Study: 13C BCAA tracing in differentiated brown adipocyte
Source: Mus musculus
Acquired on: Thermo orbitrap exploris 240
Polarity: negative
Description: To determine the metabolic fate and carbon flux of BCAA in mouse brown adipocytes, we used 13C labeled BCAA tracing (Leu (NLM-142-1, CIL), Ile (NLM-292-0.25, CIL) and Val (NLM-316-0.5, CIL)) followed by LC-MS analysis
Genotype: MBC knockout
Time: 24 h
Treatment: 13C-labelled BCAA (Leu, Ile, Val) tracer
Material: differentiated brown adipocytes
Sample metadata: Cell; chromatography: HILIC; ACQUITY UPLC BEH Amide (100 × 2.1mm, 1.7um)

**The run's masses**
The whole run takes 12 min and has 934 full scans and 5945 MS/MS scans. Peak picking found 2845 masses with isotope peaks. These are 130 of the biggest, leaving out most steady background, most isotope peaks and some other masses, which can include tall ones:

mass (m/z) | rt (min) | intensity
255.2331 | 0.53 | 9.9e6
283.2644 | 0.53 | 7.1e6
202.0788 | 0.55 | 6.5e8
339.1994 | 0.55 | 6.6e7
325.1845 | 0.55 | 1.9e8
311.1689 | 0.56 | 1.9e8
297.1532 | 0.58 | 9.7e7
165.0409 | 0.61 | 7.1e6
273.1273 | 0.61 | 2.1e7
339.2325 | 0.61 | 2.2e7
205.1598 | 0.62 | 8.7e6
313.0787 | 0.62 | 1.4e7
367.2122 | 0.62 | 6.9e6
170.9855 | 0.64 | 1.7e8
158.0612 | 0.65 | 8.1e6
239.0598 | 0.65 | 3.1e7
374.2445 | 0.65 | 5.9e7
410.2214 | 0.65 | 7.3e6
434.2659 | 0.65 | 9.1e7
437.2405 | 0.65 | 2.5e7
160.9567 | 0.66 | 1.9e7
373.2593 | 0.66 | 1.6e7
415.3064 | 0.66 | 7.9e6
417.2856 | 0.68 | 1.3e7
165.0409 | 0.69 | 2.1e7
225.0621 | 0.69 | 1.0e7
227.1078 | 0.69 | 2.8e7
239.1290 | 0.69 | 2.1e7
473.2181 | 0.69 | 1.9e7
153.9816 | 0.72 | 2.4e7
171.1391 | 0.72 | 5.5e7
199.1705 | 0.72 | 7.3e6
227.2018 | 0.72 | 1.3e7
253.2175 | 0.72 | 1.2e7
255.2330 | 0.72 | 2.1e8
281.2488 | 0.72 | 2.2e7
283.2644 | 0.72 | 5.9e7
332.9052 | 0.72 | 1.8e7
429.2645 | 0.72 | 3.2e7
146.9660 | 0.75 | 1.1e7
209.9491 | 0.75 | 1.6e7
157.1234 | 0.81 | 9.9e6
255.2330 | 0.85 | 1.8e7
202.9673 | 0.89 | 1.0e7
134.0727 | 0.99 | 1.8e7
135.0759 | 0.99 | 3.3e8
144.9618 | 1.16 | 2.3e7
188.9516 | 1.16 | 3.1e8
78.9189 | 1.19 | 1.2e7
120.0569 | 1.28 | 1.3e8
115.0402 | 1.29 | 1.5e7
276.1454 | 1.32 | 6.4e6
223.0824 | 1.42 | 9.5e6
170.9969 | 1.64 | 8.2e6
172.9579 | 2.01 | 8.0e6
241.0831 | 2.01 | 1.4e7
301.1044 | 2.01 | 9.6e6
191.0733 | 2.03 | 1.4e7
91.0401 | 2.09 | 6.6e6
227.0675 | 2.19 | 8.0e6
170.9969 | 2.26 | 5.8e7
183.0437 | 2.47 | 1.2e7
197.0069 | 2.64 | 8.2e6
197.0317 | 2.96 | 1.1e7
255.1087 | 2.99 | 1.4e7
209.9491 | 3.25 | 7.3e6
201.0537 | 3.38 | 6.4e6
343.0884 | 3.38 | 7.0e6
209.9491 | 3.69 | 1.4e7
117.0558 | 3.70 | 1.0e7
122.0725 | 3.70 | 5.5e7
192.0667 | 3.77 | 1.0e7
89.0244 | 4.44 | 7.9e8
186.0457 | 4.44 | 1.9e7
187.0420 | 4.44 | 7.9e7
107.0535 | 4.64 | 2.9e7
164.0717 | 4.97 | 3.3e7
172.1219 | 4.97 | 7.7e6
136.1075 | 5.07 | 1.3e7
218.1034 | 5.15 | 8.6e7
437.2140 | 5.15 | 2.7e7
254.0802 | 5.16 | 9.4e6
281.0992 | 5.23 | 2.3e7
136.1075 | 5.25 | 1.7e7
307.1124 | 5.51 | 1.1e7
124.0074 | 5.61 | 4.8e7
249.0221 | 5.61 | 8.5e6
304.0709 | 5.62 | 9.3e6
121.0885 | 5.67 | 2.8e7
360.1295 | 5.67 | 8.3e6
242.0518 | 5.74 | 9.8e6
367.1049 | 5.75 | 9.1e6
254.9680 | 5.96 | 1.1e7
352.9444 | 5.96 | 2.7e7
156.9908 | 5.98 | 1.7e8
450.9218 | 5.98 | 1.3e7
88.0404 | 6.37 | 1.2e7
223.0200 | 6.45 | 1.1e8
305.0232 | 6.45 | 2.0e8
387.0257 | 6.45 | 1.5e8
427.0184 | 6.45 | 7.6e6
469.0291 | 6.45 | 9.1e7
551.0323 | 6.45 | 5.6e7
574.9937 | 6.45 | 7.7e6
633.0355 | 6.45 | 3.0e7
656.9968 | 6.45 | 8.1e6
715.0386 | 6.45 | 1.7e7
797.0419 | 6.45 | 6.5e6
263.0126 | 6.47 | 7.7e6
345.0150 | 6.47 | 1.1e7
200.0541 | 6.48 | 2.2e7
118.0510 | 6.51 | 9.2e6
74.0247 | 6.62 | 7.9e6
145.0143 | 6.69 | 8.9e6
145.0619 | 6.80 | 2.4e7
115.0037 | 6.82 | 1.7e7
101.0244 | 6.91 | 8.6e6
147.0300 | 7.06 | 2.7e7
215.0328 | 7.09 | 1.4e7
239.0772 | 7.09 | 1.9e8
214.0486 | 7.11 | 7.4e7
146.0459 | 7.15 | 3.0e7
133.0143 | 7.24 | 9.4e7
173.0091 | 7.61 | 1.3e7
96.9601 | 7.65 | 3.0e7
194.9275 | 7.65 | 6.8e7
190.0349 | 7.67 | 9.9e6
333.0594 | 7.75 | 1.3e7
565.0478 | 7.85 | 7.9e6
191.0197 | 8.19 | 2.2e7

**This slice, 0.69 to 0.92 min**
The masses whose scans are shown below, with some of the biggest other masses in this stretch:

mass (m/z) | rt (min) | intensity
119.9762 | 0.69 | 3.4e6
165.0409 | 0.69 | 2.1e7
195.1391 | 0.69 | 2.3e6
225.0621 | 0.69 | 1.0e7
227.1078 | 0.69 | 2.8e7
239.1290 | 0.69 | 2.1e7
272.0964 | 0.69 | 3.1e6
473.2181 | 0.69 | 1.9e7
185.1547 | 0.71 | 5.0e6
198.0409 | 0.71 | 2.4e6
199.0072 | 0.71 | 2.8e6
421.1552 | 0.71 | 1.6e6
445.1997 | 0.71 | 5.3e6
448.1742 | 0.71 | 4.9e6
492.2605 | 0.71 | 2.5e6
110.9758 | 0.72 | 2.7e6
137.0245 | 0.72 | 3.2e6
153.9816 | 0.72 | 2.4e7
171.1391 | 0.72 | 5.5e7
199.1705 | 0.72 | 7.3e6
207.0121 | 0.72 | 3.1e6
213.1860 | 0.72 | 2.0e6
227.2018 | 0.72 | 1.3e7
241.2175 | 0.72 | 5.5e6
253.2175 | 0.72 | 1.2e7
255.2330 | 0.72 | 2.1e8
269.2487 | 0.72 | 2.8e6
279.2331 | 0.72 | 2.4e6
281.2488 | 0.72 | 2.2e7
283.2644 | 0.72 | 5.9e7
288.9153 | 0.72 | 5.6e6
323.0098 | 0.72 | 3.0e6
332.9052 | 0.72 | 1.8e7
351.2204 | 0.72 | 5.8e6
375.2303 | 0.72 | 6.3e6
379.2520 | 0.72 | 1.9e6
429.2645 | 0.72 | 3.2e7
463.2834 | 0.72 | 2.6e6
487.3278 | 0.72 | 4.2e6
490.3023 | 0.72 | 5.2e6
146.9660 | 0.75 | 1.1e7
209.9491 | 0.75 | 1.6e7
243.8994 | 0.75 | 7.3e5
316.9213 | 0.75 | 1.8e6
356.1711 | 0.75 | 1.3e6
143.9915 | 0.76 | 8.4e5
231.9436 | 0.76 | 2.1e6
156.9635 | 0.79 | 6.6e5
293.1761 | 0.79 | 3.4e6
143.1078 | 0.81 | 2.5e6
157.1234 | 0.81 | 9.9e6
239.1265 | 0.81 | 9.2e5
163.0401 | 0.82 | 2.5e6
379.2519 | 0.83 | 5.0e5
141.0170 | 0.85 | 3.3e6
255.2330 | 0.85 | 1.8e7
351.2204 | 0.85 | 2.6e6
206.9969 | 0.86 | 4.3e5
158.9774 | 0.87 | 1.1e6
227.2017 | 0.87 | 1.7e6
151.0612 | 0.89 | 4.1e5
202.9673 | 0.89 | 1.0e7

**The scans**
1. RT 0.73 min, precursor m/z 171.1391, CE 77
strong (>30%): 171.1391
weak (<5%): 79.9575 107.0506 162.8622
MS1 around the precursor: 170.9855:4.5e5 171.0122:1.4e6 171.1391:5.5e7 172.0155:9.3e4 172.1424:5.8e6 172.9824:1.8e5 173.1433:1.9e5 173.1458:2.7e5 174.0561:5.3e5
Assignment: Ion formula C10H19O2-; adduct and structure open.

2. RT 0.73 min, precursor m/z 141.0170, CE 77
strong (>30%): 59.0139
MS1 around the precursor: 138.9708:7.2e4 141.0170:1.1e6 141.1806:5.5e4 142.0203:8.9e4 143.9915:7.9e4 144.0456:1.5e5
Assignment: Ion formula probably C4H6NaO4-. Another ion of the same compound would help confirm this.

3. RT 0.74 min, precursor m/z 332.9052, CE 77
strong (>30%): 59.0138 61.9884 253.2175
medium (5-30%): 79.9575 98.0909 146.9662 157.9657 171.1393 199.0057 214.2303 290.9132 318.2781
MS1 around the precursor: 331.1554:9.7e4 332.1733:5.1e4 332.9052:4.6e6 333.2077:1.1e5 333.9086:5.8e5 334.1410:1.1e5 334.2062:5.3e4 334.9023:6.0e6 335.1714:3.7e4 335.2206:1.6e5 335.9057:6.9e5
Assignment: By mass alone: 59.0138 C2H3O2-. No formula scored well. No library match.

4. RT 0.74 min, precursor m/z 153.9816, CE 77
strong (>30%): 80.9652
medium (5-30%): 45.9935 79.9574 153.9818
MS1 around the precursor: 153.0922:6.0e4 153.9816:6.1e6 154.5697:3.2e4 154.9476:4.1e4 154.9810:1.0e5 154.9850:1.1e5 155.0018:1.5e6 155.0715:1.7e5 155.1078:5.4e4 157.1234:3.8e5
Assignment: [M-H]- of C2H5NO5S, probably 2-nitroethanesulfonic acid, O=[N+]([O-])CCS(=O)(=O)O. Class: Organic sulfonic acids and derivatives.
Possible structures for C2H5NO5S [M-H]- (probability): 2-nitroethanesulfonic acid, O=[N+]([O-])CCS(=O)(=O)O: 0.80 | not listed: 0.20

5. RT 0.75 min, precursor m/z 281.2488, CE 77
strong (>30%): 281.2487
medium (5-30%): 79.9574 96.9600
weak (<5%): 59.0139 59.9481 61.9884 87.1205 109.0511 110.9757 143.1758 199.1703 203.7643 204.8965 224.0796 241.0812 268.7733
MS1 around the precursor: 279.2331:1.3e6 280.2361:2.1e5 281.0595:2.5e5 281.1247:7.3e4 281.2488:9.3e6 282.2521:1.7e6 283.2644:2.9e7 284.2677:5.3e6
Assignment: Assigned ions: 199.1703 C12H23O2-, 59.0139 C2H3O2-. Ion formula C18H33O2-; adduct and structure open.

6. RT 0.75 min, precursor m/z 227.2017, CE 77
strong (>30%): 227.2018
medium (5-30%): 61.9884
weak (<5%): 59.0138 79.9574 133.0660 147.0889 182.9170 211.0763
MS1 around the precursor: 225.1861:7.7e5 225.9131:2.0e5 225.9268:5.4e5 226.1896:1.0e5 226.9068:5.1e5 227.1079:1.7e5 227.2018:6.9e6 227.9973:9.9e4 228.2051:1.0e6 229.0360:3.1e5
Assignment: Ion formula C14H27O2-; adduct and structure open.

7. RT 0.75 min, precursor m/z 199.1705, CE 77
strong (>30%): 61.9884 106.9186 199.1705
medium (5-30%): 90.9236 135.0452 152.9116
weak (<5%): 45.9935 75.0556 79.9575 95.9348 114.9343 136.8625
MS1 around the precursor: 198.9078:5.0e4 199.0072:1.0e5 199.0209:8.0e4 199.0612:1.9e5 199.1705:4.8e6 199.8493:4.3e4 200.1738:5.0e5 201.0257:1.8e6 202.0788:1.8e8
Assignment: Appears at about the same time as scan 5, whose fragments include this mass, so it may be a piece formed before the scan. Without that clue: Ion formula probably C12H23O2-.

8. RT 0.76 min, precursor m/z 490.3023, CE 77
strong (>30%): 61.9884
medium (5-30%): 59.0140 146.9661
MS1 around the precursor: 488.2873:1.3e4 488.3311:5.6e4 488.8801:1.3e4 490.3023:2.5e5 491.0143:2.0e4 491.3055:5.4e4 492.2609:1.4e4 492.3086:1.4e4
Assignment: By mass alone: 59.0140 C2H3O2-. Tentative formulas, best first: C24H44NO9-, score 0.79. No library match.

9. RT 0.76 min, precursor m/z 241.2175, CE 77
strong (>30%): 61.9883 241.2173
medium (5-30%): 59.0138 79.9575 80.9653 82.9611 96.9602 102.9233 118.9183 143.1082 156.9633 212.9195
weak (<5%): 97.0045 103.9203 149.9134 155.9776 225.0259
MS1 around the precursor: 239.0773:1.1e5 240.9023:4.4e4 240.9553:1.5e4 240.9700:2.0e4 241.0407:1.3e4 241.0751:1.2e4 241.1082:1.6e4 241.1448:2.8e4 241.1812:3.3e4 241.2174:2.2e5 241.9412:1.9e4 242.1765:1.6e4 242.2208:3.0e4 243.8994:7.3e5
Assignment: Ion formula probably C15H29O2-. This scan alone may not settle the call. Much of the strong signal is not assigned to this ion.

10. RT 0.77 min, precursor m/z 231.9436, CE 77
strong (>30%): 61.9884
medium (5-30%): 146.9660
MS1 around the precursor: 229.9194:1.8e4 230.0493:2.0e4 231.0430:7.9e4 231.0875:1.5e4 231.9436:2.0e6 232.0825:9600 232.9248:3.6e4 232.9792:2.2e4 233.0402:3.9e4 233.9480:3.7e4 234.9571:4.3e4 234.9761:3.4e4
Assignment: Likely inorganic or metal-containing ion.

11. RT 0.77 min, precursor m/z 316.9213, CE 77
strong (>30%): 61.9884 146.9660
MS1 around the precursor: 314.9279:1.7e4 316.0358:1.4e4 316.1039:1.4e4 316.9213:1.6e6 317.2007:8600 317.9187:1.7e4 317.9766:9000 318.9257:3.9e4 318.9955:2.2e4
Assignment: Probably not a sample metabolite as such: salt cluster ion, N4O12Na3-.

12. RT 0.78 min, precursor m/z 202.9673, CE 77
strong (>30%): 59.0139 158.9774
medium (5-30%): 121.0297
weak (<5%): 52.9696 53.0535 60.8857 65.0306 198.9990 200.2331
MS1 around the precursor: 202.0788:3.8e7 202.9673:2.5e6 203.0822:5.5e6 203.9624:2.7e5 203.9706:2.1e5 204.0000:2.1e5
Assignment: Fragment formulas: 158.9774 C7H5Cl2-, 121.0297 C7H5O2-, 59.0139 C2H3O2-. Ion formula C8H5Cl2O2-; adduct and structure open.

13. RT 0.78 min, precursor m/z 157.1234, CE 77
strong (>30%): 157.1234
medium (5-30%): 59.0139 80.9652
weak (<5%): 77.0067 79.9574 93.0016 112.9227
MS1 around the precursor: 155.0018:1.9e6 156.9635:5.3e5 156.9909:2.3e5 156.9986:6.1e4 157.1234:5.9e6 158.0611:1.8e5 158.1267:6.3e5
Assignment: Ion C9H17O2-, likely [M-H]- of C9H18O2; structure open.

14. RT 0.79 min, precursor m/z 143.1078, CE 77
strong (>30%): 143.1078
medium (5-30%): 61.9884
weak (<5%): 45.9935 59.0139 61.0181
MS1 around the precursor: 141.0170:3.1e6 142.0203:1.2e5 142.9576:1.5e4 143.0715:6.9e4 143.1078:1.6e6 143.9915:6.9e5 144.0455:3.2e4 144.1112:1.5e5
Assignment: Ion formula C8H15O2-; adduct and structure open.

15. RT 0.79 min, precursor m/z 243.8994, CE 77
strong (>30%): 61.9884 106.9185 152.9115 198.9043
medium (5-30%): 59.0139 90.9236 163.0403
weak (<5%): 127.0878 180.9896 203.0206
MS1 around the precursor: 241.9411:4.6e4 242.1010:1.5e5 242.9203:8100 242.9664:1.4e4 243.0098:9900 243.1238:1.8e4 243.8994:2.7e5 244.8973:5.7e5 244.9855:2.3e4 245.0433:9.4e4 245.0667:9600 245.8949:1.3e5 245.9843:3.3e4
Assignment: Likely inorganic or metal-containing ion.

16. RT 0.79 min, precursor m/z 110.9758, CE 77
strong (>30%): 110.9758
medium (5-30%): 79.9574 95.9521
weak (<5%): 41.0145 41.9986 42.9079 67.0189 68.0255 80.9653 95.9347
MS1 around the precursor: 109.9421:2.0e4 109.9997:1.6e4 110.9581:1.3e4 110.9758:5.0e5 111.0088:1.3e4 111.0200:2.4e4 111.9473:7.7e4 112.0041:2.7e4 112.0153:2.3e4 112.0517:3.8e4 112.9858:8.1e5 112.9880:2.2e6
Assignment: [M-H]- of CH4O4S, probably Methyl bisulfate, COS(=O)(=O)O. Class: Organic sulfuric acids and derivatives.
Possible structures for CH4O4S [M-H]- (probability): Methyl bisulfate, COS(=O)(=O)O: 0.79 | not listed: 0.21

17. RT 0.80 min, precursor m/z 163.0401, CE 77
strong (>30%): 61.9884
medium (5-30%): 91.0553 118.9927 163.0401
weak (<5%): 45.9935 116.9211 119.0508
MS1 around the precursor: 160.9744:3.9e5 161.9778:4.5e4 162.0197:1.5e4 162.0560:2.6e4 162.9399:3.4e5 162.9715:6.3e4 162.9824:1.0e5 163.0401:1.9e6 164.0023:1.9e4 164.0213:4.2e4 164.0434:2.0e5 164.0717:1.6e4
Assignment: Ion formula C9H7O3-; adduct and structure open. Much of the strong signal is not assigned to this ion.

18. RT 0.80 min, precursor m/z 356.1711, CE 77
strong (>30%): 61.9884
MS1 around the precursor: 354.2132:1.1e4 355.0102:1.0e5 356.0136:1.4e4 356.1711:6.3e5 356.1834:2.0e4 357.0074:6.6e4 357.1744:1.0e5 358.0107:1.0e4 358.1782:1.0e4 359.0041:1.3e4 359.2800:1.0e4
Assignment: Ion formula C17H26NO7-; adduct and structure open. This scan alone may not settle the call.

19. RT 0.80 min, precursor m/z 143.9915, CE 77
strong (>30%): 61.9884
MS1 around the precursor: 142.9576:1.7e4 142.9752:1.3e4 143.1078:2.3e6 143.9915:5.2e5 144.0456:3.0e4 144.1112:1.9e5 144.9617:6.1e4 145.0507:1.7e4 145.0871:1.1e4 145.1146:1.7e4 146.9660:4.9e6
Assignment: Probably not a sample metabolite as such: salt cluster ion, C2H3NO5Na-. This scan alone may not settle the call.

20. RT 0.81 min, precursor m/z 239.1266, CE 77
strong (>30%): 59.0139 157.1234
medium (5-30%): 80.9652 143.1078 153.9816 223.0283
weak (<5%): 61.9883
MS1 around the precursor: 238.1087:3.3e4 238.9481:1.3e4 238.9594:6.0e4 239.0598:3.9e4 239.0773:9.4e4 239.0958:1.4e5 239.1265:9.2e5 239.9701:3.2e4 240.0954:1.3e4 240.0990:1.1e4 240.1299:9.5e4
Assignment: Comes out with scan 13, and the two masses fit one molecule, C9H18O2, as [M-H]- there and [M-H+CH3COONa]- here. That would make the ion C11H20NaO4-.

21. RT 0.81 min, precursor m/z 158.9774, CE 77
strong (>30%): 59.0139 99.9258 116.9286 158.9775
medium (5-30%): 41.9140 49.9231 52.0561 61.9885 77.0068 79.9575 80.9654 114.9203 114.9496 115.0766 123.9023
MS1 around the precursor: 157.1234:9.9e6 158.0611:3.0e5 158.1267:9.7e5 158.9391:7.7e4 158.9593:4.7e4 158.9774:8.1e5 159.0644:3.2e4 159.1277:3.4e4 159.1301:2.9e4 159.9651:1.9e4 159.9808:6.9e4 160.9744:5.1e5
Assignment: Ion formula C7H5Cl2-; adduct and structure open. Possibly formed in the source. Much of the strong signal is not assigned to this ion.

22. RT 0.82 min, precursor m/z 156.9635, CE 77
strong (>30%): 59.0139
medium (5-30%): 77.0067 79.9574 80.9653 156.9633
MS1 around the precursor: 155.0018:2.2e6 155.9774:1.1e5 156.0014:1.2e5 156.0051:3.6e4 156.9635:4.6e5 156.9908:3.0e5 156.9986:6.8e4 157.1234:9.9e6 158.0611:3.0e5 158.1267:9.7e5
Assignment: Ion C2H5O4S2-, likely [M-H]- of C2H6O4S2; structure open. The spectrum may be mixed.
Possible structures for C2H6O4S2 [M-H]- (probability): 1-hydroxy-1-sulfanylethanesulfonic acid, CC(O)(S)S(=O)(=O)O: 0.24 | methylsulfanylmethyl hydrogen sulfate, CSCOS(=O)(=O)O: 0.04 | sulfosulfanyloxyethane, CCOSS(=O)(=O)O: 0.04 | (1-hydroxy-1-sulfanylethyl) hydrogen sulfite, CC(O)(S)OS(=O)O: 0.03 | not listed: 0.65

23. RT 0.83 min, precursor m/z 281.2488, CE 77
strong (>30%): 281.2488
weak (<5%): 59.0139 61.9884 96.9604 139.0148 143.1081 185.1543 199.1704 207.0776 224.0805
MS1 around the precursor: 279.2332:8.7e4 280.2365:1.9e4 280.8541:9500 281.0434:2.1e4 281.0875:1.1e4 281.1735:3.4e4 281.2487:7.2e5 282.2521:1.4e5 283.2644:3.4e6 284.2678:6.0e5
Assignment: Ion formula C18H33O2-; adduct and structure open. Class: Fatty Acyls.

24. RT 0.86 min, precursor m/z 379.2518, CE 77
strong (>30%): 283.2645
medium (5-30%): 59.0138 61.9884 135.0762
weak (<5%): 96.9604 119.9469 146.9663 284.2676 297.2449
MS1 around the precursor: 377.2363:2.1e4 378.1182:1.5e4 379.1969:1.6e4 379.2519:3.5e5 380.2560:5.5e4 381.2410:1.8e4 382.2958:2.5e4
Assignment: By mass alone: 59.0138 C2H3O2-. Tentative formulas, best first: C19H39O5S-, score 0.48. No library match.

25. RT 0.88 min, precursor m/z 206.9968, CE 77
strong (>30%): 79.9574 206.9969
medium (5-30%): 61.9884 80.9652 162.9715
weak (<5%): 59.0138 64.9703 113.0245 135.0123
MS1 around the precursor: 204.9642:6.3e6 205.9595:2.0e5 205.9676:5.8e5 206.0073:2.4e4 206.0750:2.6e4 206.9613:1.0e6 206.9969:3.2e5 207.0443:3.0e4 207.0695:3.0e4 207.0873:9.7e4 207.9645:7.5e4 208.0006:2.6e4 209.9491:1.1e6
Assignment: Ion formula probably C6H7O6S-. The spectrum may be mixed.

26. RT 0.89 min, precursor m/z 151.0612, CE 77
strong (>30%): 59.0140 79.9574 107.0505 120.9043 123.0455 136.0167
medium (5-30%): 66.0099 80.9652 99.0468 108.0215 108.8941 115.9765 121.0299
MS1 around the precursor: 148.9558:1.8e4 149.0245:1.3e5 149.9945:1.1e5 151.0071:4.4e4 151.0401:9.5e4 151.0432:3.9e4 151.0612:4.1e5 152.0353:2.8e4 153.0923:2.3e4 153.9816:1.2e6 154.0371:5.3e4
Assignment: Ion formula C5H11O5-; adduct and structure open. Much of the strong signal is not assigned to this ion.

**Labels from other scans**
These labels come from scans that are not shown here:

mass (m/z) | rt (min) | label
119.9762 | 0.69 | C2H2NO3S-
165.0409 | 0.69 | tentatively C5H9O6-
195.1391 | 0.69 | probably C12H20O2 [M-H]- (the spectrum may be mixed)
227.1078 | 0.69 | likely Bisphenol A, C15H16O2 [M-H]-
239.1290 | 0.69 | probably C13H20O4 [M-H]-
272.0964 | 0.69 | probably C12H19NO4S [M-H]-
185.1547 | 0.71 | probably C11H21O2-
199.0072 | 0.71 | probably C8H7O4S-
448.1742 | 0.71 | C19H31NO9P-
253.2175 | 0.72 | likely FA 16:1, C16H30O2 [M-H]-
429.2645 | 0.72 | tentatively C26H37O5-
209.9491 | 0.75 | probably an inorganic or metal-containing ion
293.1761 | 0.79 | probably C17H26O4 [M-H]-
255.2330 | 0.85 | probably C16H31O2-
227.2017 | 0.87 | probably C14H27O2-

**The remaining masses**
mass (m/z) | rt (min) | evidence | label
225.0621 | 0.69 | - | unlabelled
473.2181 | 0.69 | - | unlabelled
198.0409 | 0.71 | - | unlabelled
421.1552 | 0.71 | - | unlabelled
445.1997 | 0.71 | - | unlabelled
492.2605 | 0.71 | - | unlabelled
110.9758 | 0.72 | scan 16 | likely Methyl bisulfate, CH4O4S [M-H]-
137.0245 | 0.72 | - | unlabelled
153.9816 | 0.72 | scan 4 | likely 2-nitroethanesulfonic acid, C2H5NO5S [M-H]-
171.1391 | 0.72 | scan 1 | probably C10H19O2-
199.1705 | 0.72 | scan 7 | tentatively C12H23O2-
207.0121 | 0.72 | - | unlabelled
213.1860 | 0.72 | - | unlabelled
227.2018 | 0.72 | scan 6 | probably C14H27O2-
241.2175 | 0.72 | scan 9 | tentatively C15H29O2- (the spectrum may be mixed)
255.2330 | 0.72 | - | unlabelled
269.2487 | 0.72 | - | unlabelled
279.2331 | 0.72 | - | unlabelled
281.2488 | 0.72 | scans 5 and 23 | probably C18H33O2-
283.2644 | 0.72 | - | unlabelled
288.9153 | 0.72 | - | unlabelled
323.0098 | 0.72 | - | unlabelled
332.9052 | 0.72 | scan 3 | unlabelled
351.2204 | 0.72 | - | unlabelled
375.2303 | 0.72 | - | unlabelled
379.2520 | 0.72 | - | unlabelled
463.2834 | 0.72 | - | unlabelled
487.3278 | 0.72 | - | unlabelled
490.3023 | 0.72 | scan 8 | unlabelled
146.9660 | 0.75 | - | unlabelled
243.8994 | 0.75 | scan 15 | probably an inorganic or metal-containing ion
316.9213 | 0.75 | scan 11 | probably a salt cluster ion
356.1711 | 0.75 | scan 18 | probably C17H26NO7-
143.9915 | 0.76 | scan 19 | probably a salt cluster ion
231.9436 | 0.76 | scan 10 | probably an inorganic or metal-containing ion
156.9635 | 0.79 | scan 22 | probably C2H6O4S2 [M-H]- (the spectrum may be mixed)
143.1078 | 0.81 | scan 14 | probably C8H15O2-
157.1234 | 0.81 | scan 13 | probably C9H18O2 [M-H]-
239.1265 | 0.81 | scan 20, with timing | probably [M-H+CH3COONa]- of the molecule that gives 157.1234 (C9H18O2)
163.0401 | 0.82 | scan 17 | probably C9H7O3- (the spectrum may be mixed)
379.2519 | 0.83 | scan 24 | unlabelled
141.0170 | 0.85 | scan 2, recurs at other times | tentatively C4H6NaO4- (perhaps background, or a peak's tail)
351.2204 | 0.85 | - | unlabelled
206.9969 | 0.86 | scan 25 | tentatively C6H7O6S- (the spectrum may be mixed)
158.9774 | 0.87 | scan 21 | probably C7H5Cl2- (the spectrum may be mixed)
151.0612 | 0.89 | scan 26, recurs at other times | probably C5H11O5- (the spectrum may be mixed) (perhaps background, or a peak's tail)
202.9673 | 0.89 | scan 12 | C8H5Cl2O2-

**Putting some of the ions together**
- At 0.81 min, 2 masses probably come from one molecule, C9H18O2: 157.1234 [M-H]- and 239.1265 [M-H+CH3COONa]-.